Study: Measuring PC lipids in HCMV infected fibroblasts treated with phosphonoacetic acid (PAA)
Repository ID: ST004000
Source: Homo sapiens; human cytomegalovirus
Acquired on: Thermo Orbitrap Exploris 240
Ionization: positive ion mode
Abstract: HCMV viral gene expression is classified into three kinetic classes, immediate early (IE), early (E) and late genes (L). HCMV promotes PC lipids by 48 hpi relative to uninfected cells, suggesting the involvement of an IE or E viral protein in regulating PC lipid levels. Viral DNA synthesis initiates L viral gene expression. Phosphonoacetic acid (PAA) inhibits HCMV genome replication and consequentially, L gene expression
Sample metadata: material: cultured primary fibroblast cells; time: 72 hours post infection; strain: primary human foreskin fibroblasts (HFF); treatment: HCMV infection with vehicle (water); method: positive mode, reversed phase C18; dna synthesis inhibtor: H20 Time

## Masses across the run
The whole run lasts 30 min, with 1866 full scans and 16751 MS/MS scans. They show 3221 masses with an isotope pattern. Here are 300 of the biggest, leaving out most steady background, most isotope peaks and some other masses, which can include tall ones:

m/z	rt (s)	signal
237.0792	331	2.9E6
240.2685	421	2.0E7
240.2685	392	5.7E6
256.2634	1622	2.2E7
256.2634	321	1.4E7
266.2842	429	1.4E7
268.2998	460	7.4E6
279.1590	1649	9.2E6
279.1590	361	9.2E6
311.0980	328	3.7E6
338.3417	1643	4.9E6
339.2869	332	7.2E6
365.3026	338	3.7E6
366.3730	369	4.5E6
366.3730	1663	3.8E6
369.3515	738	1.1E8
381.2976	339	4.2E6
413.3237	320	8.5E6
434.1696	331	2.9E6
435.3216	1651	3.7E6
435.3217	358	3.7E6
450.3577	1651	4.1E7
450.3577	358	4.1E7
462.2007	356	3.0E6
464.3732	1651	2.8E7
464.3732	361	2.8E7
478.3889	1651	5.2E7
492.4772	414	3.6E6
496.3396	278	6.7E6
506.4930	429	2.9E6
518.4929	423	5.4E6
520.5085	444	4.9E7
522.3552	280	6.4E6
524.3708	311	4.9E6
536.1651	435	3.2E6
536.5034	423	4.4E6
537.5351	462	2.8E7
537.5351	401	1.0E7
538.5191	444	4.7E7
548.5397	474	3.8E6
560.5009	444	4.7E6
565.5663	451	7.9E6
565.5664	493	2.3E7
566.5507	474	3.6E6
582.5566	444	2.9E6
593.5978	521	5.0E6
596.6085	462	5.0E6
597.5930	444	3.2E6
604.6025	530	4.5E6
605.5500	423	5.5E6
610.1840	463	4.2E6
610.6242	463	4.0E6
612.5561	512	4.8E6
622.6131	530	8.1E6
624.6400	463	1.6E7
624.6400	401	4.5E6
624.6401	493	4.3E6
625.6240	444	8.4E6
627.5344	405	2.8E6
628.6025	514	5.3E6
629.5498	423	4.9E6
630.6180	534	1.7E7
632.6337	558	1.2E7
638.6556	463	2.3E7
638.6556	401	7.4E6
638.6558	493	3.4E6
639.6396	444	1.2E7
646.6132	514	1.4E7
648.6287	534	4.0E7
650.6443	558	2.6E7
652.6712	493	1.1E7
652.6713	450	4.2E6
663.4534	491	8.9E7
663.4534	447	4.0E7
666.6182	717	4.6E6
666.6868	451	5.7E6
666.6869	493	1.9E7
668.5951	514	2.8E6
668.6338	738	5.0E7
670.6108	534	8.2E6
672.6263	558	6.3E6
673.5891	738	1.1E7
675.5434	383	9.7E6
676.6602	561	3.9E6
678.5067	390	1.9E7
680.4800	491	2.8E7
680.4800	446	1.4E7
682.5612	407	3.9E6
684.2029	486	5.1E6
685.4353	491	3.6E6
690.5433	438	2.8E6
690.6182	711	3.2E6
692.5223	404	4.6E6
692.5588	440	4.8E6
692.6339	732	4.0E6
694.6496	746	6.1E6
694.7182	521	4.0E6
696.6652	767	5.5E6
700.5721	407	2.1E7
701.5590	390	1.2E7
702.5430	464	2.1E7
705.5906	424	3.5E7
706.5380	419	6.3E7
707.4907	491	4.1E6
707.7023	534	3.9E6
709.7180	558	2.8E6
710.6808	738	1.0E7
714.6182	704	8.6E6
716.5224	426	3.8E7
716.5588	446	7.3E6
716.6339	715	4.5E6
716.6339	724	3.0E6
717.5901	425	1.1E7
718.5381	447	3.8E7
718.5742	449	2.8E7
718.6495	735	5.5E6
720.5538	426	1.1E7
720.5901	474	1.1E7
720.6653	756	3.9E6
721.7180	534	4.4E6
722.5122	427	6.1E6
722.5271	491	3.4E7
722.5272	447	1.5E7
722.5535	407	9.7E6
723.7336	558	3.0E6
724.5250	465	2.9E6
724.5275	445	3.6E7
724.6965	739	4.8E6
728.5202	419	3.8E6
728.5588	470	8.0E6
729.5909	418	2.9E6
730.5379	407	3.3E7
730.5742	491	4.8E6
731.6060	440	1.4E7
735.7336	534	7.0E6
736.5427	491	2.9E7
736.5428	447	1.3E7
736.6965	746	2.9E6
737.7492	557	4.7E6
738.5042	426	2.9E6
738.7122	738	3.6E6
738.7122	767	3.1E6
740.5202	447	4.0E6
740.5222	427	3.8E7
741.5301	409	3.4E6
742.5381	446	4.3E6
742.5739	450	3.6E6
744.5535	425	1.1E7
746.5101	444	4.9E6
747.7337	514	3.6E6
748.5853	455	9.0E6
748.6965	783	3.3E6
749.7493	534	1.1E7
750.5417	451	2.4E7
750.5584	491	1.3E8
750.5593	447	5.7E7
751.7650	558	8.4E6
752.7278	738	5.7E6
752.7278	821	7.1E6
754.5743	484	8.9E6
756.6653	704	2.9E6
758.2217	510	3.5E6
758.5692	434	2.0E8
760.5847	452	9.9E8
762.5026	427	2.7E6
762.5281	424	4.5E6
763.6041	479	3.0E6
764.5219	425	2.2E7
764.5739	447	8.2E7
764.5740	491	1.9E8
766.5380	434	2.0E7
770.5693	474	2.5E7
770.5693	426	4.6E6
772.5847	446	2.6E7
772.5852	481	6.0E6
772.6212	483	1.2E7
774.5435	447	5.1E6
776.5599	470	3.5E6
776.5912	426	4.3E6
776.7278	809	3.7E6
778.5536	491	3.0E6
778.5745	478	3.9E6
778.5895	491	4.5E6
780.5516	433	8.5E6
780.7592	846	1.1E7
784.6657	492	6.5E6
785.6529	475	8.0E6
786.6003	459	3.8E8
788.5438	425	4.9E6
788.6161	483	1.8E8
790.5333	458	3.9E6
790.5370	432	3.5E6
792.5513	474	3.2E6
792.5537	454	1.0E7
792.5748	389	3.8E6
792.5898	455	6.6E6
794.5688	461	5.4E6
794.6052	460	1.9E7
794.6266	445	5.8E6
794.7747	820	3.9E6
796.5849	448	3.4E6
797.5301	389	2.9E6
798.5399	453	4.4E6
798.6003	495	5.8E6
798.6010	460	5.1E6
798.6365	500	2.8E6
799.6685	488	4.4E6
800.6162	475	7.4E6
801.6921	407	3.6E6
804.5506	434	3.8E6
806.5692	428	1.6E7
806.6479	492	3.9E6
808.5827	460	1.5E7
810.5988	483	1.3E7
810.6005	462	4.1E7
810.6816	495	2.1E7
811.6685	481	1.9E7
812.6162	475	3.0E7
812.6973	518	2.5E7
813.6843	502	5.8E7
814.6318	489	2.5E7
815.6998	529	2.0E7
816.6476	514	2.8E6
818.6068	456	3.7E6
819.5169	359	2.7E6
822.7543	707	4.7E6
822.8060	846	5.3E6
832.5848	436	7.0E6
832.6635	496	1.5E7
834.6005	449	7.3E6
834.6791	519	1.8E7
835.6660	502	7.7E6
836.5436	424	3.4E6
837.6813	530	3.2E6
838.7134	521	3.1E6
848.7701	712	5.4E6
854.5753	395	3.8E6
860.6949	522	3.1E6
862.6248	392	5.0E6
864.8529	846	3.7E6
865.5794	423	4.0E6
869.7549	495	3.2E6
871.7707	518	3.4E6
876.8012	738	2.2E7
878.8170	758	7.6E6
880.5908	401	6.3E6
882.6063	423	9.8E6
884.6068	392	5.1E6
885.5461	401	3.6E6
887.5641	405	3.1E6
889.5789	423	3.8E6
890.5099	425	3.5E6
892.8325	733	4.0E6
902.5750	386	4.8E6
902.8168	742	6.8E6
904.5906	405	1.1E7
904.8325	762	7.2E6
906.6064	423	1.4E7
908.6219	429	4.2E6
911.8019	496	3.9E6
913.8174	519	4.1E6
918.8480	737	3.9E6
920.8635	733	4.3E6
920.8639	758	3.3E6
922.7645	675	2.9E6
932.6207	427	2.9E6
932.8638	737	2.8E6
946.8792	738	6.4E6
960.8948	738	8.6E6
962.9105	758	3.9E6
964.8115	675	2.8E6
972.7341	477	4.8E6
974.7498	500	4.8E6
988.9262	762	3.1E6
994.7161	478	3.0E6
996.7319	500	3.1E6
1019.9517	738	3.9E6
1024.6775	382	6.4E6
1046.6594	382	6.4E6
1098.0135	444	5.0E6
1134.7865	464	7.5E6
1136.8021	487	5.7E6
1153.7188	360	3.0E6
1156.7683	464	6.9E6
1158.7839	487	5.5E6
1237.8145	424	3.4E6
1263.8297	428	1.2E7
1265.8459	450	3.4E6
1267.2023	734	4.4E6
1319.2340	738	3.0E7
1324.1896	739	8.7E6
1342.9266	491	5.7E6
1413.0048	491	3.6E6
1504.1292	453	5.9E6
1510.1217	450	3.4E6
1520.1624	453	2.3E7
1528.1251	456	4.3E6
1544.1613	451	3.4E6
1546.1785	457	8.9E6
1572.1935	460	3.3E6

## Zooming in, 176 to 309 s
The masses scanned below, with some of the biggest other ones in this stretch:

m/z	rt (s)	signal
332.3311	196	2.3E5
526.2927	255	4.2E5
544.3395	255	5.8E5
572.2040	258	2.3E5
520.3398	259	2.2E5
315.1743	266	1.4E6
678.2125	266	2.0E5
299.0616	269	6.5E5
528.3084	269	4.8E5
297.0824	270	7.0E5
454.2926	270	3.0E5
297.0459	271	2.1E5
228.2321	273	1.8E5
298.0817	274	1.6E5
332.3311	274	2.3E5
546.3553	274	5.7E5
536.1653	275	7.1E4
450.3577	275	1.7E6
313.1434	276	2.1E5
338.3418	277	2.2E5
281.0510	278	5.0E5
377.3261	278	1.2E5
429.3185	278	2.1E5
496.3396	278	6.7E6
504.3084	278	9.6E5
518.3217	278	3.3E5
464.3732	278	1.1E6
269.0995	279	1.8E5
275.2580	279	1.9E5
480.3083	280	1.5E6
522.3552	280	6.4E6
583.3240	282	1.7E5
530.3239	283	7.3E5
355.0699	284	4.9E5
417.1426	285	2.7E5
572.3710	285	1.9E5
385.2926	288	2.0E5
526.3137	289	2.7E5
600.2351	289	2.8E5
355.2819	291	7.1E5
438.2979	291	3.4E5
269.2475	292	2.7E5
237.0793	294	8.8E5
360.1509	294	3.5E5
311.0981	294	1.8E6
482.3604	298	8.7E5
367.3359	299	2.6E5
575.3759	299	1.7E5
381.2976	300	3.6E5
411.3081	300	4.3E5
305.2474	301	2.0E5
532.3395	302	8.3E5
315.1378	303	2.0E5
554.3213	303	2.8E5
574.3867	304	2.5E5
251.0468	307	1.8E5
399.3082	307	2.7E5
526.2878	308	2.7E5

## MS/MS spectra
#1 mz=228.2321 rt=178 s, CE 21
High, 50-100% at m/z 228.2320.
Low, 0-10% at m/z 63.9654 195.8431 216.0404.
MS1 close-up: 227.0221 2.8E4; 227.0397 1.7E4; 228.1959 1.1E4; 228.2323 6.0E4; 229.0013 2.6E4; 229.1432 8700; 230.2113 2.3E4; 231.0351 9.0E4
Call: Tentative composition C14H30NO+. This scan alone may not settle the call.

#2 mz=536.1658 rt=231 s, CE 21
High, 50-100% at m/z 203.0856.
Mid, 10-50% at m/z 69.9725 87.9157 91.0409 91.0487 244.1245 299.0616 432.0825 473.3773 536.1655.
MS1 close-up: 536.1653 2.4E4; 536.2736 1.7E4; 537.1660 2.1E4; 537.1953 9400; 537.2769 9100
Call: Reads as siloxane background ion. This scan alone may not settle the call. (p = 0.93)

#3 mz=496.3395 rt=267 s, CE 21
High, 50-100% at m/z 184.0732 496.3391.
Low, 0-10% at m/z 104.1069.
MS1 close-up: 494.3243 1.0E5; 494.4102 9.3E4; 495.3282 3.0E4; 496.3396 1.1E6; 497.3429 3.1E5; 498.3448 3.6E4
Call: Composition C24H51NO7P+; not identified further. (p = 0.99). Likely class: Glycerophospholipids.
Peak formulas, by exact mass:
  496.3391 C24H51NO7P+ (precursor)
  184.0732 C5H15NO4P+
  104.1069 C5H14NO+

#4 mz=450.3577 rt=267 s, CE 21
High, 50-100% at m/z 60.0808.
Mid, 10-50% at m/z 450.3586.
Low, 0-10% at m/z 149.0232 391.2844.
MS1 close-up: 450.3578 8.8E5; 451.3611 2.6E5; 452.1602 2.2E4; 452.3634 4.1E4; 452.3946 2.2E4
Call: Composition C27H48NO4+; not identified further. (p = 0.97).
Peak formulas, by exact mass:
  450.3586 C27H48NO4+ (precursor)
  391.2844 C24H39O4+ (loss of C3H9N)
  149.0232 C8H5O3+
  60.0808 C3H10N+

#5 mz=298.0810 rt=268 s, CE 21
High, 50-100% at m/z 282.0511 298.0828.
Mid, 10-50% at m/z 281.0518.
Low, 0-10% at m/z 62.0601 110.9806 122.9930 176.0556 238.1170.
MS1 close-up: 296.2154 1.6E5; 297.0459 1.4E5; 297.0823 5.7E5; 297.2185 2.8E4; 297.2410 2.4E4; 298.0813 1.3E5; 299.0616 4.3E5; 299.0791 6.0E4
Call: Formula candidates: C12H16ClF3NO2+ 0.62. If right, neutral C12H15ClF3NO2, [M+H]+. Under C12H16ClF3NO2+: assigned product ions: 282.0511 C11H12ClF3NO2+, 110.9806 C3H2ClF2+, 62.0601 C2H8NO+. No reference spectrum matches.

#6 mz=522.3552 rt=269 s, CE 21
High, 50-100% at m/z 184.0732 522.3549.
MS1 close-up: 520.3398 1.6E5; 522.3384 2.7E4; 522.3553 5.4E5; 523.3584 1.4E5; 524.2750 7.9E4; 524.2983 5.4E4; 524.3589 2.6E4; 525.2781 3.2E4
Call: Composition C26H53NO7P+; not identified further. (p = 0.99). Likely class: Glycerophospholipids.
Peak formulas, by exact mass:
  522.3549 C26H53NO7P+ (precursor)
  184.0732 C5H15NO4P+

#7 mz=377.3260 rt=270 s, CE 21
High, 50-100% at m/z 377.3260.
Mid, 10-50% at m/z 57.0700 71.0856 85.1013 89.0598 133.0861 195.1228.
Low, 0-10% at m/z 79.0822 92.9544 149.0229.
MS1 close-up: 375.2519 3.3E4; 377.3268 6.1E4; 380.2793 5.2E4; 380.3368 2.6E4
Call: Composition C21H45O5+; not identified further. (p = 1.00). Likely class: Organooxygen compounds.
Peak formulas, by exact mass:
  377.3260 C21H45O5+ (precursor)
  195.1228 C8H19O5+ (loss of C13H26)
  85.1013 C6H13+
  71.0856 C5H11+
  57.0700 C4H9+

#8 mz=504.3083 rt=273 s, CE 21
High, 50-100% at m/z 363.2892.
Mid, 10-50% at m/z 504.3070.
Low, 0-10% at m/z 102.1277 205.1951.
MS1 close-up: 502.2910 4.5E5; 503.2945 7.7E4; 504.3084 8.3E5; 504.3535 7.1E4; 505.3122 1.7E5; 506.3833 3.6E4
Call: Fragments are those of a lysophosphatidylethanolamine. Mass fits LPE 20:3, C25H46NO7P, as [M+H]+.
Peak formulas, by exact mass:
  504.3070 C25H47NO7P+ (precursor)
  363.2892 C23H39O3+ (loss of C2H8NO4P)
  205.1951 C15H25+
  102.1277 C6H16N+

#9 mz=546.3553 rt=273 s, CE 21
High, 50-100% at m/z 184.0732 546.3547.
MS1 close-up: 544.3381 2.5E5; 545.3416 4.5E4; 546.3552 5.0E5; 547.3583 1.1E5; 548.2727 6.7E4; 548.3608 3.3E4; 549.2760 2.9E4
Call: Composition C28H53NO7P+; not identified further. (p = 0.99). Likely class: Glycerophospholipids.
Peak formulas, by exact mass:
  546.3547 C28H53NO7P+ (precursor)
  184.0732 C5H15NO4P+

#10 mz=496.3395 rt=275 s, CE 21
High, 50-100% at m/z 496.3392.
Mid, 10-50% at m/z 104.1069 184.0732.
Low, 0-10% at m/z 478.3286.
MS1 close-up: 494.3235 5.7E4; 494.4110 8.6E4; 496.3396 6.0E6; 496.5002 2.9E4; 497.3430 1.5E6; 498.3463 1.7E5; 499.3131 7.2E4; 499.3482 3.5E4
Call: lysophosphatidylcholine; LPC 16:0; C24H50NO7P; [M+H]+.
Peak formulas, by exact mass:
  496.3392 C24H51NO7P+ (precursor)
  478.3286 C24H49NO6P+ (loss of H2O)
  184.0732 C5H15NO4P+
  104.1069 C5H14NO+

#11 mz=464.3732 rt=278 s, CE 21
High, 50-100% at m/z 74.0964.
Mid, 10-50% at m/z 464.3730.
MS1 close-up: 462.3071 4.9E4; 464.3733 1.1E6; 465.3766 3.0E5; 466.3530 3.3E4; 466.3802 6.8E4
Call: Tentative composition C28H50NO4+. (p = 0.78).
Peak formulas, by exact mass:
  464.3730 C28H50NO4+ (precursor)
  74.0964 C4H12N+

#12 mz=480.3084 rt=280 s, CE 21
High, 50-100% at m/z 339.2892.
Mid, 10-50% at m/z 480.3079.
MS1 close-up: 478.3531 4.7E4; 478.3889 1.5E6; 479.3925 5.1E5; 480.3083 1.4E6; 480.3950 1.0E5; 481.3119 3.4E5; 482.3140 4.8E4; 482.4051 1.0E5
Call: lysophosphatidylethanolamine; LPE 18:1; C23H46NO7P; [M+H]+.
Peak formulas, by exact mass:
  480.3079 C23H47NO7P+ (precursor)
  339.2892 C21H39O3+ (loss of C2H8NO4P)

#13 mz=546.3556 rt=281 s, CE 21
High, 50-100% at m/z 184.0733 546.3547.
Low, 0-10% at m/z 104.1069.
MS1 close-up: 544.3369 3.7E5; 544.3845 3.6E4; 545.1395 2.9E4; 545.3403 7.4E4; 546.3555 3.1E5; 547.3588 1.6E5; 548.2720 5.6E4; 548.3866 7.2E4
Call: Fragments are those of a lysophosphatidylcholine. Mass fits LPC 20:3, C28H52NO7P, as [M+H]+.
Peak formulas, by exact mass:
  546.3547 C28H53NO7P+ (precursor)
  184.0733 C5H15NO4P+
  104.1069 C5H14NO+

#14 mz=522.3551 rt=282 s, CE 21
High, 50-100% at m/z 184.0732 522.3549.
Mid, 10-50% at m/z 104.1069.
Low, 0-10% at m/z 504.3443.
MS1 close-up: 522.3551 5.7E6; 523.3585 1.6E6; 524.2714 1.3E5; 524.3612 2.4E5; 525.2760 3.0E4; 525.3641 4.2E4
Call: Composition C26H53NO7P+; not identified further. (p = 1.00). Likely class: Glycerophospholipids.
Peak formulas, by exact mass:
  522.3549 C26H53NO7P+ (precursor)
  504.3443 C26H51NO6P+ (loss of H2O)
  184.0732 C5H15NO4P+
  104.1069 C5H14NO+

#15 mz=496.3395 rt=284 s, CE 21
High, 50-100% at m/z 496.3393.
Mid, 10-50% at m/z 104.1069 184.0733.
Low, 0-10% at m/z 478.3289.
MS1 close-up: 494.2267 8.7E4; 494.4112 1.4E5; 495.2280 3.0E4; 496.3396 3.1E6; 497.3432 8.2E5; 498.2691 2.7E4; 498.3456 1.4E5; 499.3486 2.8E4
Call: Lipid: LPC 16:0 (C24H50NO7P, [M+H]+).
Peak formulas, by exact mass:
  496.3393 C24H51NO7P+ (precursor)
  478.3289 C24H49NO6P+ (loss of H2O)
  184.0733 C5H15NO4P+
  104.1069 C5H14NO+

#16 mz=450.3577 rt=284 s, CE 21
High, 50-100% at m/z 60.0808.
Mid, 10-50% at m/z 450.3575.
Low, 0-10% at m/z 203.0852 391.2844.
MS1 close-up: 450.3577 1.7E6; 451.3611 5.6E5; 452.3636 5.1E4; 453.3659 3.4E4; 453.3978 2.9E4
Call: Composition C27H48NO4+; not identified further. (p = 0.97).
Peak formulas, by exact mass:
  450.3575 C27H48NO4+ (precursor)
  391.2844 C24H39O4+ (loss of C3H9N)
  60.0808 C3H10N+

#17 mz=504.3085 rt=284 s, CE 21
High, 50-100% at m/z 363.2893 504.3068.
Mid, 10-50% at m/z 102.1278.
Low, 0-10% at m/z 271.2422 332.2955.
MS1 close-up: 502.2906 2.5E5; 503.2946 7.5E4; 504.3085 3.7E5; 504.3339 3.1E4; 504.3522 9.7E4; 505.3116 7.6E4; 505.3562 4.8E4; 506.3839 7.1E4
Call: [M+H]+ of LPE 20:3, C25H46NO7P (rule-based lipid annotation).
Peak formulas, by exact mass:
  504.3068 C25H47NO7P+ (precursor)
  363.2893 C23H39O3+ (loss of C2H8NO4P)
  332.2955 C22H38NO+ (loss of C3H9O6P)
  271.2422 C20H31+
  102.1278 C6H16N+

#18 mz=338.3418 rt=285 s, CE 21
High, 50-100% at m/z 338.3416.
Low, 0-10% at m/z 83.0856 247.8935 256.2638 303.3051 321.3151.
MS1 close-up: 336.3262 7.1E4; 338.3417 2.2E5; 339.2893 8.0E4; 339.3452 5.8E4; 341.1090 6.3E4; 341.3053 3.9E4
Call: Composition C22H44NO+; not identified further. (p = 0.99).
Candidates for C22H43NO [M+H]+, with the chance of each:
  N-cyclohexylhexadecanamide, CCCCCCCCCCCCCCCC(=O)NC1CCCCC1: 0.20
  none of these: 0.80
Peak formulas, by exact mass:
  338.3416 C22H44NO+ (precursor)
  321.3151 C22H41O+ (loss of NH3)
  303.3051 C22H39+ (loss of H2O + NH3)
  256.2638 C16H34NO+ (loss of C6H10)
  83.0856 C6H11+

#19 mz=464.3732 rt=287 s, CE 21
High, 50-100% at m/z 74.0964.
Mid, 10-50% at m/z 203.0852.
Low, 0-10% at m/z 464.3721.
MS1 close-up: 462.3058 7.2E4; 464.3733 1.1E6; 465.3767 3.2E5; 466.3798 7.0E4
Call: Tentative composition C28H50NO4+. (p = 0.78).
Peak formulas, by exact mass:
  464.3721 C28H50NO4+ (precursor)
  74.0964 C4H12N+

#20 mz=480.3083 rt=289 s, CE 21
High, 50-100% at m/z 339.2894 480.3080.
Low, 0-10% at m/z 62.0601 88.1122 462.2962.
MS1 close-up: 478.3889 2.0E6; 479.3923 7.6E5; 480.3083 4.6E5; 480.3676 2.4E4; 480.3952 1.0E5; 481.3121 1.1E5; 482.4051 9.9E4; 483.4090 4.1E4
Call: Level 3: LPE 18:1 | C23H46NO7P | [M+H]+.
Peak formulas, by exact mass:
  480.3080 C23H47NO7P+ (precursor)
  339.2894 C21H39O3+ (loss of C2H8NO4P)
  88.1122 C5H14N+
  62.0601 C2H8NO+

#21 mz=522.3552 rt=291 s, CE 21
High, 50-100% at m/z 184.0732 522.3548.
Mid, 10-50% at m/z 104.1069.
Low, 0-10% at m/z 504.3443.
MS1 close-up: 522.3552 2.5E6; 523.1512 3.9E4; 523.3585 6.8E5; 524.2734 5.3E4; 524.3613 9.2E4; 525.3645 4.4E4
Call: Level 3: LPC 18:1 | C26H52NO7P | [M+H]+.
Peak formulas, by exact mass:
  522.3548 C26H53NO7P+ (precursor)
  504.3443 C26H51NO6P+ (loss of H2O)
  184.0732 C5H15NO4P+
  104.1069 C5H14NO+

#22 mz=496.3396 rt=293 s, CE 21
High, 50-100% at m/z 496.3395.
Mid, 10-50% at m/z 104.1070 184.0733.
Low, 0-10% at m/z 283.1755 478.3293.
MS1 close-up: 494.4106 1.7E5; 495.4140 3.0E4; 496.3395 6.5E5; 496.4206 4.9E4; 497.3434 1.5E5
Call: LPC 16:0, C24H50NO7P, [M+H]+; lysophosphatidylcholine by its class-specific fragments. Branching and the place of the chain on the backbone are not determined.
Peak formulas, by exact mass:
  496.3395 C24H51NO7P+ (precursor)
  478.3293 C24H49NO6P+ (loss of H2O)
  184.0733 C5H15NO4P+
  104.1070 C5H14NO+

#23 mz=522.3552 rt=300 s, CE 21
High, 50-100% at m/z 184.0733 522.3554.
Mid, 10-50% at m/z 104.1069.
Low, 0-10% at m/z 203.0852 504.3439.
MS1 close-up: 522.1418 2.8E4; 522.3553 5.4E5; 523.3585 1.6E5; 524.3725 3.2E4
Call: [M+H]+ of LPC 18:1, C26H52NO7P (rule-based lipid annotation).
Peak formulas, by exact mass:
  522.3554 C26H53NO7P+ (precursor)
  504.3439 C26H51NO6P+ (loss of H2O)
  203.0852 C16H11+
  184.0733 C5H15NO4P+
  104.1069 C5H14NO+

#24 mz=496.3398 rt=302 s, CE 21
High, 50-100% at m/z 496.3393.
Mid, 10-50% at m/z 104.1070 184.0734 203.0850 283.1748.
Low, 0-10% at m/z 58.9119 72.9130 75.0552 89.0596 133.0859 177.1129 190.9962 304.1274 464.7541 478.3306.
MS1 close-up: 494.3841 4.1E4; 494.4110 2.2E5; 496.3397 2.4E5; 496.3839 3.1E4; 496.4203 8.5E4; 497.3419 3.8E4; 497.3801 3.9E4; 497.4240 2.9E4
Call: lysophosphatidylcholine; LPC 16:0; C24H50NO7P; [M+H]+.
Peak formulas, by exact mass:
  496.3393 C24H51NO7P+ (precursor)
  184.0734 C5H15NO4P+
  104.1070 C5H14NO+

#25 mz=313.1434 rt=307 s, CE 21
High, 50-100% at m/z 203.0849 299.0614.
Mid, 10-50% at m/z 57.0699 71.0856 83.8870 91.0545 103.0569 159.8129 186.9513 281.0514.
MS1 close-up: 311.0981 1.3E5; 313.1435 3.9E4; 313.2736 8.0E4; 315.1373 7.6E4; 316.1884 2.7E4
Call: No formula scored well. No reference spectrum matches. The spectrum may be mixed.

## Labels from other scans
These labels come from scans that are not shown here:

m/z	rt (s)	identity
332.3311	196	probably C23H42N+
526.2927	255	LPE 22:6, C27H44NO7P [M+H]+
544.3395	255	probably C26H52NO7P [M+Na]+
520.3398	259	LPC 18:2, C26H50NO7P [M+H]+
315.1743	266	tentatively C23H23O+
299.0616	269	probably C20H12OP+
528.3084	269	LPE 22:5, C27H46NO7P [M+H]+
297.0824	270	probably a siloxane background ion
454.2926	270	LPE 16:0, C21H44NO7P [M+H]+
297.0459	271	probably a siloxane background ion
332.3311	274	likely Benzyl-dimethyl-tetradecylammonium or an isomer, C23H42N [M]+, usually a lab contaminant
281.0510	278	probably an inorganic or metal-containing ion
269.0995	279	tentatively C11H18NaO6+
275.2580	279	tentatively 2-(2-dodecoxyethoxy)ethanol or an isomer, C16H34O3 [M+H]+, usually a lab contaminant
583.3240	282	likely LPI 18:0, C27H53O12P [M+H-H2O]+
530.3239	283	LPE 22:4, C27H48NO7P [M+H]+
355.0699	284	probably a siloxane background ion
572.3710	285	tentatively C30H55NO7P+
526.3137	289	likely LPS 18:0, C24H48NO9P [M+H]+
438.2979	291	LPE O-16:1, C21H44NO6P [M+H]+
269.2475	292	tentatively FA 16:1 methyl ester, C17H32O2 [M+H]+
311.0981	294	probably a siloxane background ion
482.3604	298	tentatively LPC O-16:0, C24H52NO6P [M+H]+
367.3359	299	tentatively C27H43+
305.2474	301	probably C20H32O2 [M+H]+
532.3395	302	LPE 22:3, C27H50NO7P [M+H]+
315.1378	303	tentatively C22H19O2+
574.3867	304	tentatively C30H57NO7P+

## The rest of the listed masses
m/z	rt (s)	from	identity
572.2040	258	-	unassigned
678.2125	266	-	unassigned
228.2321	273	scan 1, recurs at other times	tentatively C14H30NO+ (perhaps background, or a peak's tail)
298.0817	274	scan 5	unassigned
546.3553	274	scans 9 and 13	LPC 20:3, C28H52NO7P [M+H]+
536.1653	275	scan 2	probably a siloxane background ion
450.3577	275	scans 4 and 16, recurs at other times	C27H48NO4+ (perhaps background, or a peak's tail)
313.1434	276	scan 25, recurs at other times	unassigned (perhaps background, or a peak's tail)
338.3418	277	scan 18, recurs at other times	C22H44NO+ (perhaps background, or a peak's tail)
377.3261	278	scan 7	C21H45O5+
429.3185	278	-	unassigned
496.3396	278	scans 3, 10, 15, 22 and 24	LPC 16:0, C24H50NO7P [M+H]+
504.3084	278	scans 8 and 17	LPE 20:3, C25H46NO7P [M+H]+
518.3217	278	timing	probably [M+Na]+ of the molecule that gives 496.3396 (LPC 16:0)
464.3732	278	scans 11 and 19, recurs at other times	tentatively C28H50NO4+ (perhaps background, or a peak's tail)
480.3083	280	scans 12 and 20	LPE 18:1, C23H46NO7P [M+H]+
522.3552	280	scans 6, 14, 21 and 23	LPC 18:1, C26H52NO7P [M+H]+
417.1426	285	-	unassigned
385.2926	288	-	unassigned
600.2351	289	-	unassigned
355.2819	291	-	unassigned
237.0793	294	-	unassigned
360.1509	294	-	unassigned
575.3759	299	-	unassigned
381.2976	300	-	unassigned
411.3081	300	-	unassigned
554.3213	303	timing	probably [M+Na]+ of the molecule that gives 532.3395 (LPE 22:3)
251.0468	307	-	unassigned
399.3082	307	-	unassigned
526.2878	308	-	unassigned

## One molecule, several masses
- At 278 s, 2 masses probably come from one molecule, LPC 16:0 (C24H50NO7P): 496.3396 [M+H]+ and 518.3217 [M+Na]+.
- At 302 s, 2 masses probably come from one molecule, LPE 22:3 (C27H50NO7P): 532.3395 [M+H]+ and 554.3213 [M+Na]+.